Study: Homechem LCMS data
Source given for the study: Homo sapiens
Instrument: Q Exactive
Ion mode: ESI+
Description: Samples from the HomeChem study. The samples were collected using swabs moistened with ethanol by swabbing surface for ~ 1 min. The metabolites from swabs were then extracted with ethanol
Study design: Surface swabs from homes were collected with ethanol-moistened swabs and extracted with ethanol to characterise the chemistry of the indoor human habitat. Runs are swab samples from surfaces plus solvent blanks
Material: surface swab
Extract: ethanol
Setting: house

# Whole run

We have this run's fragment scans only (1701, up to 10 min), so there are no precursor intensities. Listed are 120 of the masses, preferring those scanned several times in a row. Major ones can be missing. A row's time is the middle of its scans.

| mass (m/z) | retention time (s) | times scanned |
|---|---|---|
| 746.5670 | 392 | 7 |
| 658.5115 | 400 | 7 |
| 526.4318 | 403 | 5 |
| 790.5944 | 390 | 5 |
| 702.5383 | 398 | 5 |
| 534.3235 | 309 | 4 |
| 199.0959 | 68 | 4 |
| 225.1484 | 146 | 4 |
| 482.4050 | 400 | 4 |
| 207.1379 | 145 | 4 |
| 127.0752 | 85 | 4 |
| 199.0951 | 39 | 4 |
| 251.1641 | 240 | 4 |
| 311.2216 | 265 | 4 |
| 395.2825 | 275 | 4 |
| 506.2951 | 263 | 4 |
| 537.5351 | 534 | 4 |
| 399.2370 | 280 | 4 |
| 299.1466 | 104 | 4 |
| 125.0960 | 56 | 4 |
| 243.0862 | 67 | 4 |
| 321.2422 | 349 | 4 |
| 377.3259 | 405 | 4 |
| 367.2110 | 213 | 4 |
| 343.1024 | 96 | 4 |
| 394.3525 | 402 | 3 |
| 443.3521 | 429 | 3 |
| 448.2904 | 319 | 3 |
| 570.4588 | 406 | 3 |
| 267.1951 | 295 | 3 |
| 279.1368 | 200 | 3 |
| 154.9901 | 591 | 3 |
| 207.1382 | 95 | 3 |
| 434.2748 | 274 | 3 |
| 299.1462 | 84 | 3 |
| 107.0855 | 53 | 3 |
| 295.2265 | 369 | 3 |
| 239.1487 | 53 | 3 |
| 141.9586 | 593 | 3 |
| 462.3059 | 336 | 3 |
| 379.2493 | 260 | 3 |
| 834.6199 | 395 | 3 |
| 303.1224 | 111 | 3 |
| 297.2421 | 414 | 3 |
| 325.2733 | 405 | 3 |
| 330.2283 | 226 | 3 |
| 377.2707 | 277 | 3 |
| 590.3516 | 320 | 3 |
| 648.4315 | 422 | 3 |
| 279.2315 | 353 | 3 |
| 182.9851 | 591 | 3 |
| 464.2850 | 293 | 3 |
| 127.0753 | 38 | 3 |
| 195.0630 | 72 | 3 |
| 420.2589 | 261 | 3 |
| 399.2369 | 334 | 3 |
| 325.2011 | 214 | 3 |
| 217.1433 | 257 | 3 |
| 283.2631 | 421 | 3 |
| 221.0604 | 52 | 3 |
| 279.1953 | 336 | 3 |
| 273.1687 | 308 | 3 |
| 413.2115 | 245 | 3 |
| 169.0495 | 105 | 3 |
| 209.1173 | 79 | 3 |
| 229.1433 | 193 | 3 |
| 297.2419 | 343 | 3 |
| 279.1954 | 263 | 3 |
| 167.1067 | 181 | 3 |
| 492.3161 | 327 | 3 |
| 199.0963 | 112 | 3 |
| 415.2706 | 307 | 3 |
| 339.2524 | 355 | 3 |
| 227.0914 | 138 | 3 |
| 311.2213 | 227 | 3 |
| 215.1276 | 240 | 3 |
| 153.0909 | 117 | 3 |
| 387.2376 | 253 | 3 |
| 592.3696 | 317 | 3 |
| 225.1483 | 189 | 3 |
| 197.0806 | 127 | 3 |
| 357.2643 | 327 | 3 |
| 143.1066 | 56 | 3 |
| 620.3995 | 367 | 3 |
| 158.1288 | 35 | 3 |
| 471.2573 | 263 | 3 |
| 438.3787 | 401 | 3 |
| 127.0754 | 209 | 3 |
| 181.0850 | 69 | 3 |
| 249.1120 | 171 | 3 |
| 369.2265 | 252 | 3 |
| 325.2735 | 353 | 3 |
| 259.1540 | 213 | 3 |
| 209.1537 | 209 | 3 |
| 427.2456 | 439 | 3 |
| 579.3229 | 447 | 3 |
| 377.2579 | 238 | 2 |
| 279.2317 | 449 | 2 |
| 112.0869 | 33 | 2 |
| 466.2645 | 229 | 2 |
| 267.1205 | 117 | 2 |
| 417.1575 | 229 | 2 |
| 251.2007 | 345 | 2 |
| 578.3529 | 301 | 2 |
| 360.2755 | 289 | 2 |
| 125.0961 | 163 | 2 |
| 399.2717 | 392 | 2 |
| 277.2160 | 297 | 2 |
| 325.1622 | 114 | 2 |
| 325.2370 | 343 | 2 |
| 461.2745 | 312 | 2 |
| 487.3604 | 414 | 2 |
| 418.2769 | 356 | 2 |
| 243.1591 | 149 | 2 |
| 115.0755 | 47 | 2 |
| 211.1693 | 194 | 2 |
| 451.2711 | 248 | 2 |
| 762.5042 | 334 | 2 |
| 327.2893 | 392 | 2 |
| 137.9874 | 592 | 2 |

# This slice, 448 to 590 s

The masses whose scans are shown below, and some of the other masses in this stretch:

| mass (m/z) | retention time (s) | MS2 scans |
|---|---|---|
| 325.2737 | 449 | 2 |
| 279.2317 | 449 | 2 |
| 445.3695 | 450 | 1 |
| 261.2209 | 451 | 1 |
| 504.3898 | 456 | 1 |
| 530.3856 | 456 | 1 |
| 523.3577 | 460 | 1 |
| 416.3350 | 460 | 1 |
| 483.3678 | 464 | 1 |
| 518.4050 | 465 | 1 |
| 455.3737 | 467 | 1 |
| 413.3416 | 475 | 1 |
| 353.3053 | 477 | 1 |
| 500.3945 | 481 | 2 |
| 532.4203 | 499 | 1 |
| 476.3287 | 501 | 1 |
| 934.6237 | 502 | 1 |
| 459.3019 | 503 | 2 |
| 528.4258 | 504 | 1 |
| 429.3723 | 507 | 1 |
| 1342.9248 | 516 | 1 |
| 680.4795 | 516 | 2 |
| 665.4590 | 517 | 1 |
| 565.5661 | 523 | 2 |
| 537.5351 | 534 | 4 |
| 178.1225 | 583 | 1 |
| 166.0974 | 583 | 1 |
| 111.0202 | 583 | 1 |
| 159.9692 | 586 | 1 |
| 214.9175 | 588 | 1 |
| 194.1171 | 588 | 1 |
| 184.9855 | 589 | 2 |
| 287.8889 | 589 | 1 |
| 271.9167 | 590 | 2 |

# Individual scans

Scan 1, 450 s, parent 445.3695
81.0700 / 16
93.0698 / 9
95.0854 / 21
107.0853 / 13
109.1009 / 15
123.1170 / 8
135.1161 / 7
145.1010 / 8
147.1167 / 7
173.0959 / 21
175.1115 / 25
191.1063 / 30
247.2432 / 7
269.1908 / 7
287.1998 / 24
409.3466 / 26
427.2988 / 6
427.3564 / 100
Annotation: The ion is C29H49O3+.
Peak formulas, by exact mass: 81.0700 C6H9+; 93.0698 C7H9+; 95.0854 C7H11+; 107.0853 C8H11+; 109.1009 C8H13+; 123.1170 C9H15+; 135.1161 C10H15+; 145.1010 C11H13+; 147.1167 C11H15+; 173.0959 C12H13O+; 175.1115 C12H15O+; 191.1063 C12H15O2+; 247.2432 C18H31+; 287.1998 C19H27O2+; 409.3466 C29H45O+; 427.3564 C29H47O2+

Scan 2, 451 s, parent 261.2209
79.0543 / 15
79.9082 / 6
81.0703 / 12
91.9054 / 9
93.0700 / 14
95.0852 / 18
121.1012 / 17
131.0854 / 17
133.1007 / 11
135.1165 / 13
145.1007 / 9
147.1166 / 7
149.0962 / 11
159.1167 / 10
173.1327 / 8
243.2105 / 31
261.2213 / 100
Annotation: The ion is C18H29O+. Class: Fatty Acyls.
Peak formulas, by exact mass: 79.0543 C6H7+; 81.0703 C6H9+; 93.0700 C7H9+; 95.0852 C7H11+; 131.0854 C10H11+; 135.1165 C10H15+; 145.1007 C11H13+; 147.1166 C11H15+; 149.0962 C10H13O+; 159.1167 C12H15+; 173.1327 C13H17+; 243.2105 C18H27+; 261.2213 C18H29O+ (precursor)

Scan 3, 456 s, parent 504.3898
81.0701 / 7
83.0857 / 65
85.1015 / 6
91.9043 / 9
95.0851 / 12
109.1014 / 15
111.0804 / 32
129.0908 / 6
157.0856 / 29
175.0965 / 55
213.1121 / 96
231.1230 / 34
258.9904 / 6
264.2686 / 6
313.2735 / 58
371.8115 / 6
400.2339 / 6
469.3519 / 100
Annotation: The ion is C27H54NO7+.
Peak formulas, by exact mass: 81.0701 C6H9+; 83.0857 C6H11+; 85.1015 C6H13+; 95.0851 C7H11+; 109.1014 C8H13+; 111.0804 C7H11O+; 129.0908 C7H13O2+; 157.0856 C8H13O3+; 175.0965 C8H15O4+; 213.1121 C11H17O4+; 231.1230 C11H19O5+; 264.2686 C18H34N+; 313.2735 C19H37O3+; 469.3519 C27H49O6+

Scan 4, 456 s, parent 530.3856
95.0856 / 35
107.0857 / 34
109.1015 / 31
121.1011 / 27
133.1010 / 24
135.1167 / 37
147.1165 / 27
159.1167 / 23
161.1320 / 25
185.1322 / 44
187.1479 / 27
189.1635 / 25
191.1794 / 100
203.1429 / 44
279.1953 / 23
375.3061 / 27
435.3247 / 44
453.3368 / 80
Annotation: C32H52NO5+; most likely C32H48O5 as [M+NH4]+. No structure assigned.
Peak formulas, by exact mass: 95.0856 C7H11+; 107.0857 C8H11+; 109.1015 C8H13+; 135.1167 C10H15+; 147.1165 C11H15+; 159.1167 C12H15+; 161.1320 C12H17+; 185.1322 C14H17+; 187.1479 C14H19+; 189.1635 C14H21+; 191.1794 C14H23+; 203.1429 C14H19O+; 279.1953 C17H27O3+; 435.3247 C30H43O2+; 453.3368 C30H45O3+

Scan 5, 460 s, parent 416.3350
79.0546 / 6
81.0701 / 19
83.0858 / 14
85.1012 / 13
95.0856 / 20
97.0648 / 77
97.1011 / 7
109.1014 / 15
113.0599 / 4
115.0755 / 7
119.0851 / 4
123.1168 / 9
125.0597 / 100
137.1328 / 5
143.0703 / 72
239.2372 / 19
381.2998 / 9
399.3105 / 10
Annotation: C23H46NO5+; most likely C23H42O5 as [M+NH4]+. No structure assigned. Class: Fatty Acyls.
Peak formulas, by exact mass: 79.0546 C6H7+; 81.0701 C6H9+; 83.0858 C6H11+; 85.1012 C6H13+; 95.0856 C7H11+; 97.0648 C6H9O+; 97.1011 C7H13+; 109.1014 C8H13+; 115.0755 C6H11O2+; 123.1168 C9H15+; 125.0597 C7H9O2+; 137.1328 C10H17+; 143.0703 C7H11O3+; 239.2372 C16H31O+; 381.2998 C23H41O4+; 399.3105 C23H43O5+

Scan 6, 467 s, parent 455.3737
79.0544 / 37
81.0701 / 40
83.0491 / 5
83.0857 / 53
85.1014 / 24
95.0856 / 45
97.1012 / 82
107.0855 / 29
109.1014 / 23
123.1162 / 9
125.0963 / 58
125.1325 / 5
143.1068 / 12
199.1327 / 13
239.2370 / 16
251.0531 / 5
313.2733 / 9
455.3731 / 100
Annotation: Tentative composition C27H51O5+. Another ion of the same compound would help confirm this.
Peak formulas, by exact mass: 79.0544 C6H7+; 81.0701 C6H9+; 83.0491 C5H7O+; 83.0857 C6H11+; 85.1014 C6H13+; 95.0856 C7H11+; 97.1012 C7H13+; 107.0855 C8H11+; 109.1014 C8H13+; 123.1162 C9H15+; 125.1325 C9H17+; 143.1068 C8H15O2+; 199.1327 C11H19O3+; 239.2370 C16H31O+; 313.2733 C19H37O3+; 455.3731 C27H51O5+ (precursor)

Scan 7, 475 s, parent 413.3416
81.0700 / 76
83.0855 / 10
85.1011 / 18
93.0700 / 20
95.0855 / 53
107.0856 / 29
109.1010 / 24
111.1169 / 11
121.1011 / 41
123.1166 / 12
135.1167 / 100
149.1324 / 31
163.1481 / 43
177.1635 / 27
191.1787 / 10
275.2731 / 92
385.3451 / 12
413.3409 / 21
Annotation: The ion is C28H45O2+.
Peak formulas, by exact mass: 81.0700 C6H9+; 83.0855 C6H11+; 85.1011 C6H13+; 93.0700 C7H9+; 95.0855 C7H11+; 107.0856 C8H11+; 109.1010 C8H13+; 111.1169 C8H15+; 123.1166 C9H15+; 135.1167 C10H15+; 149.1324 C11H17+; 163.1481 C12H19+; 177.1635 C13H21+; 191.1787 C14H23+; 275.2731 C20H35+; 385.3451 C27H45O+; 413.3409 C28H45O2+ (precursor)

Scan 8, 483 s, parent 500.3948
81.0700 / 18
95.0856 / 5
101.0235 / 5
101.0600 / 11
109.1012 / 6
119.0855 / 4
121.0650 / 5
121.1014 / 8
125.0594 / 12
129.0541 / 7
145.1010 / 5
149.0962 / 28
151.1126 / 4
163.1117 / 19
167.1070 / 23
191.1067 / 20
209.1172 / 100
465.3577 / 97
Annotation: C28H54NO6+; most likely C28H50O6 as [M+NH4]+. No structure assigned.
Peak formulas, by exact mass: 81.0700 C6H9+; 95.0856 C7H11+; 101.0235 C4H5O3+; 101.0600 C5H9O2+; 109.1012 C8H13+; 119.0855 C9H11+; 121.0650 C8H9O+; 125.0594 C7H9O2+; 129.0541 C6H9O3+; 145.1010 C11H13+; 149.0962 C10H13O+; 151.1126 C10H15O+; 163.1117 C11H15O+; 167.1070 C10H15O2+; 191.1067 C12H15O2+; 209.1172 C12H17O3+; 465.3577 C28H49O5+

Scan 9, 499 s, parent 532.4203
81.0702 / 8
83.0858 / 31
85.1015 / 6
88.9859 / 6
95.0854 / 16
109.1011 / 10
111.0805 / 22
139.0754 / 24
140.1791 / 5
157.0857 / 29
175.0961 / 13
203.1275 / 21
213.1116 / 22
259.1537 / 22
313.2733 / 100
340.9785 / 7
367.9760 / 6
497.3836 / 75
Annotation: Tentative composition C29H58NO7+.
Peak formulas, by exact mass: 81.0702 C6H9+; 83.0858 C6H11+; 85.1015 C6H13+; 95.0854 C7H11+; 109.1011 C8H13+; 111.0805 C7H11O+; 139.0754 C8H11O2+; 157.0857 C8H13O3+; 175.0961 C8H15O4+; 203.1275 C10H19O4+; 213.1116 C11H17O4+; 259.1537 C13H23O5+; 313.2733 C19H37O3+; 497.3836 C29H53O6+

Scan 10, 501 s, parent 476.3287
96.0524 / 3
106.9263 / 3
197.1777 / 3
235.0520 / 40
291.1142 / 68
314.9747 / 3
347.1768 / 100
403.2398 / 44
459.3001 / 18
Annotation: [M+NH4]+ of C28H43O3P; best candidate, uncertain: bis(2,4-ditert-butylphenyl) hydrogen phosphite, CC(C)(C)c1ccc(OP(O)Oc2ccc(C(C)(C)C)cc2C(C)(C)C)c(C(C)(C)C)c1.
Ranked candidates for C28H43O3P [M+NH4]+: bis(2,4-ditert-butylphenyl) hydrogen phosphite, CC(C)(C)c1ccc(OP(O)Oc2ccc(C(C)(C)C)cc2C(C)(C)C)c(C(C)(C)C)c1, p=0.57; none of these, p=0.43
Peak formulas, by exact mass: 235.0520 C12H12O3P+; 291.1142 C16H20O3P+; 347.1768 C20H28O3P+; 403.2398 C24H36O3P+; 459.3001 C28H44O3P+

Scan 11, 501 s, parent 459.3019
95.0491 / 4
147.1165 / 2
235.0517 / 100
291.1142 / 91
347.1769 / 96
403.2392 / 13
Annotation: Elutes with scan 10, and the two masses fit one molecule, C28H43O3P, as [M+NH4]+ there and [M+H]+ here. The ion is then C28H44O3P+.
Ranked candidates for C28H43O3P [M+H]+: bis(2,4-ditert-butylphenyl) hydrogen phosphite, CC(C)(C)c1ccc(OP(O)Oc2ccc(C(C)(C)C)cc2C(C)(C)C)c(C(C)(C)C)c1, p=0.49; bis(3,5-ditert-butylphenyl) hydrogen phosphite, CC(C)(C)c1cc(OP(O)Oc2cc(C(C)(C)C)cc(C(C)(C)C)c2)cc(C(C)(C)C)c1, p=0.03; bis(3,4-ditert-butylphenyl) hydrogen phosphite, CC(C)(C)c1ccc(OP(O)Oc2ccc(C(C)(C)C)c(C(C)(C)C)c2)cc1C(C)(C)C, p=0.03; none of these, p=0.45
Peak formulas, by exact mass: 235.0517 C12H12O3P+; 291.1142 C16H20O3P+; 347.1769 C20H28O3P+; 403.2392 C24H36O3P+

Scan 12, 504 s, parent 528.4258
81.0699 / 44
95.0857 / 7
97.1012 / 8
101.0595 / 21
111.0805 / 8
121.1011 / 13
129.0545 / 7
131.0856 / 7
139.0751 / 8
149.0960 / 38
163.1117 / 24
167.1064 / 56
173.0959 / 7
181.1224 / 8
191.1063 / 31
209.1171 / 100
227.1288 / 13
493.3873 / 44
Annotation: The ion is C30H58NO6+.
Peak formulas, by exact mass: 81.0699 C6H9+; 95.0857 C7H11+; 97.1012 C7H13+; 101.0595 C5H9O2+; 111.0805 C7H11O+; 129.0545 C6H9O3+; 131.0856 C10H11+; 139.0751 C8H11O2+; 149.0960 C10H13O+; 163.1117 C11H15O+; 167.1064 C10H15O2+; 173.0959 C12H13O+; 181.1224 C11H17O2+; 191.1063 C12H15O2+; 209.1171 C12H17O3+; 227.1288 C12H19O4+; 493.3873 C30H53O5+

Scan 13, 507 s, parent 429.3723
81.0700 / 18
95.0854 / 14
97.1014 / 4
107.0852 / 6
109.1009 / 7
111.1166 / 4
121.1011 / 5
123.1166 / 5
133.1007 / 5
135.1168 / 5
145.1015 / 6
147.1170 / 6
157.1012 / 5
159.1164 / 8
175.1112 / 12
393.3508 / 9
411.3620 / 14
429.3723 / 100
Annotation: C29H49O2+; most likely C29H48O2 as [M+H]+. No structure assigned.
Ranked candidates for C29H48O2 [M+H]+: CCC(CCC(C)C1CCC2C3C(=O)C=C4CC(O)CCC4(C)C3CCC12C)C(C)C, p=0.24; 6alpha-hydroxystigmast-4-en-3-one, CCC(CCC(C)C1CCC2C3CC(O)C4=CC(=O)CCC4(C)C3CCC12C)C(C)C, p=0.10; CCC(CCC(C)C1CCC2C3C(C=O)=C4CC(O)CCC4(C)C3CCC12C)C(C)C, p=0.05; none of these, p=0.61
Peak formulas, by exact mass: 81.0700 C6H9+; 95.0854 C7H11+; 97.1014 C7H13+; 107.0852 C8H11+; 109.1009 C8H13+; 111.1166 C8H15+; 123.1166 C9H15+; 135.1168 C10H15+; 145.1015 C11H13+; 147.1170 C11H15+; 157.1012 C12H13+; 159.1164 C12H15+; 175.1112 C12H15O+; 393.3508 C29H45+; 411.3620 C29H47O+; 429.3723 C29H49O2+ (precursor)

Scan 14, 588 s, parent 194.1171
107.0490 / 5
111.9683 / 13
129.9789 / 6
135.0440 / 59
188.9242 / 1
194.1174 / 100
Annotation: The ion is C11H16NO2+.
Ranked candidates for C11H16NO2 [M]+: (4-carboxyphenyl)methyl-trimethylazanium, C[N+](C)(C)Cc1ccc(C(=O)O)cc1, p=0.32; none of these, p=0.68
Peak formulas, by exact mass: 107.0490 C7H7O+; 135.0440 C8H7O2+; 194.1174 C11H16NO2+ (precursor)

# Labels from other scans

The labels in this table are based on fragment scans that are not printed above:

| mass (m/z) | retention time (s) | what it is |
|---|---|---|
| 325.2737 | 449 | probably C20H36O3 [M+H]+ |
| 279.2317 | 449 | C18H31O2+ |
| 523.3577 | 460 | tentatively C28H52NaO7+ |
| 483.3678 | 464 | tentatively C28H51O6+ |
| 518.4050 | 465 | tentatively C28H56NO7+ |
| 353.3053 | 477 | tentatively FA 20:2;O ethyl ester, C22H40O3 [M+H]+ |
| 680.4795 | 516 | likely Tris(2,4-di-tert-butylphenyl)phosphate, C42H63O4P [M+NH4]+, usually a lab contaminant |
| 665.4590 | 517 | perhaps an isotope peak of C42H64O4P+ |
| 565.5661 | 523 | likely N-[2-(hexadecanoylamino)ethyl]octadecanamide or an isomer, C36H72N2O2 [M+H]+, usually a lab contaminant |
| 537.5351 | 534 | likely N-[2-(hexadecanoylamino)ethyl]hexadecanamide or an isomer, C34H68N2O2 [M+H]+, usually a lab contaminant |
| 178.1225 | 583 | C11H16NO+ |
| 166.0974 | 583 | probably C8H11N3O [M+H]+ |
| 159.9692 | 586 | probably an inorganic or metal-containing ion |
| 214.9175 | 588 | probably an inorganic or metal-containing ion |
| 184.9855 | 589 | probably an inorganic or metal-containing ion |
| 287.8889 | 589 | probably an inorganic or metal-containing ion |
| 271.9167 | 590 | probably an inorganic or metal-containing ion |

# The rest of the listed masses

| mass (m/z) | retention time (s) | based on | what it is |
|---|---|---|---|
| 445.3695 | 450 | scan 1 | C29H49O3+ |
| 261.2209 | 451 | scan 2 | C18H29O+ |
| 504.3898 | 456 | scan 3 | C27H54NO7+ |
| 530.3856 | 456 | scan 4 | probably C32H48O5 [M+NH4]+ |
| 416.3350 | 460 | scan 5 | probably C23H42O5 [M+NH4]+ |
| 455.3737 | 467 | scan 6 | tentatively C27H51O5+ |
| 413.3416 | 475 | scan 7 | C28H45O2+ |
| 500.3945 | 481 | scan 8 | probably C28H50O6 [M+NH4]+ |
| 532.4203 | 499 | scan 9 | tentatively C29H58NO7+ |
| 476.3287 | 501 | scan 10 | tentatively bis(2,4-ditert-butylphenyl) hydrogen phosphite, C28H43O3P [M+NH4]+, usually a lab contaminant |
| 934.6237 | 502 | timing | probably [2M+NH4]+ of the molecule that gives 476.3287 (C28H43O3P), usually a lab contaminant |
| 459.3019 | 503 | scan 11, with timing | probably [M+H]+ of the molecule that gives 476.3287 (C28H43O3P), usually a lab contaminant |
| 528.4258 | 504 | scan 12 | C30H58NO6+ |
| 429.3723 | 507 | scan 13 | probably C29H48O2 [M+H]+ |
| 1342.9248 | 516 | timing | probably [2M+NH4]+ of the molecule that gives 680.4795 (likely Tris(2,4-di-tert-butylphenyl)phosphate), usually a lab contaminant |
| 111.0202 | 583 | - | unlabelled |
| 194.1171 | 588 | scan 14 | C11H16NO2+ |

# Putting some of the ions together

- At 501 s, 3 masses probably come from one molecule, tentatively bis(2,4-ditert-butylphenyl) hydrogen phosphite (C28H43O3P), usually a lab contaminant: 476.3287 [M+NH4]+, 459.3019 [M+H]+ and 934.6237 [2M+NH4]+.
- At 516 s, 2 masses probably come from one molecule, likely Tris(2,4-di-tert-butylphenyl)phosphate (C42H63O4P), usually a lab contaminant: 680.4795 [M+NH4]+ and 1342.9248 [2M+NH4]+.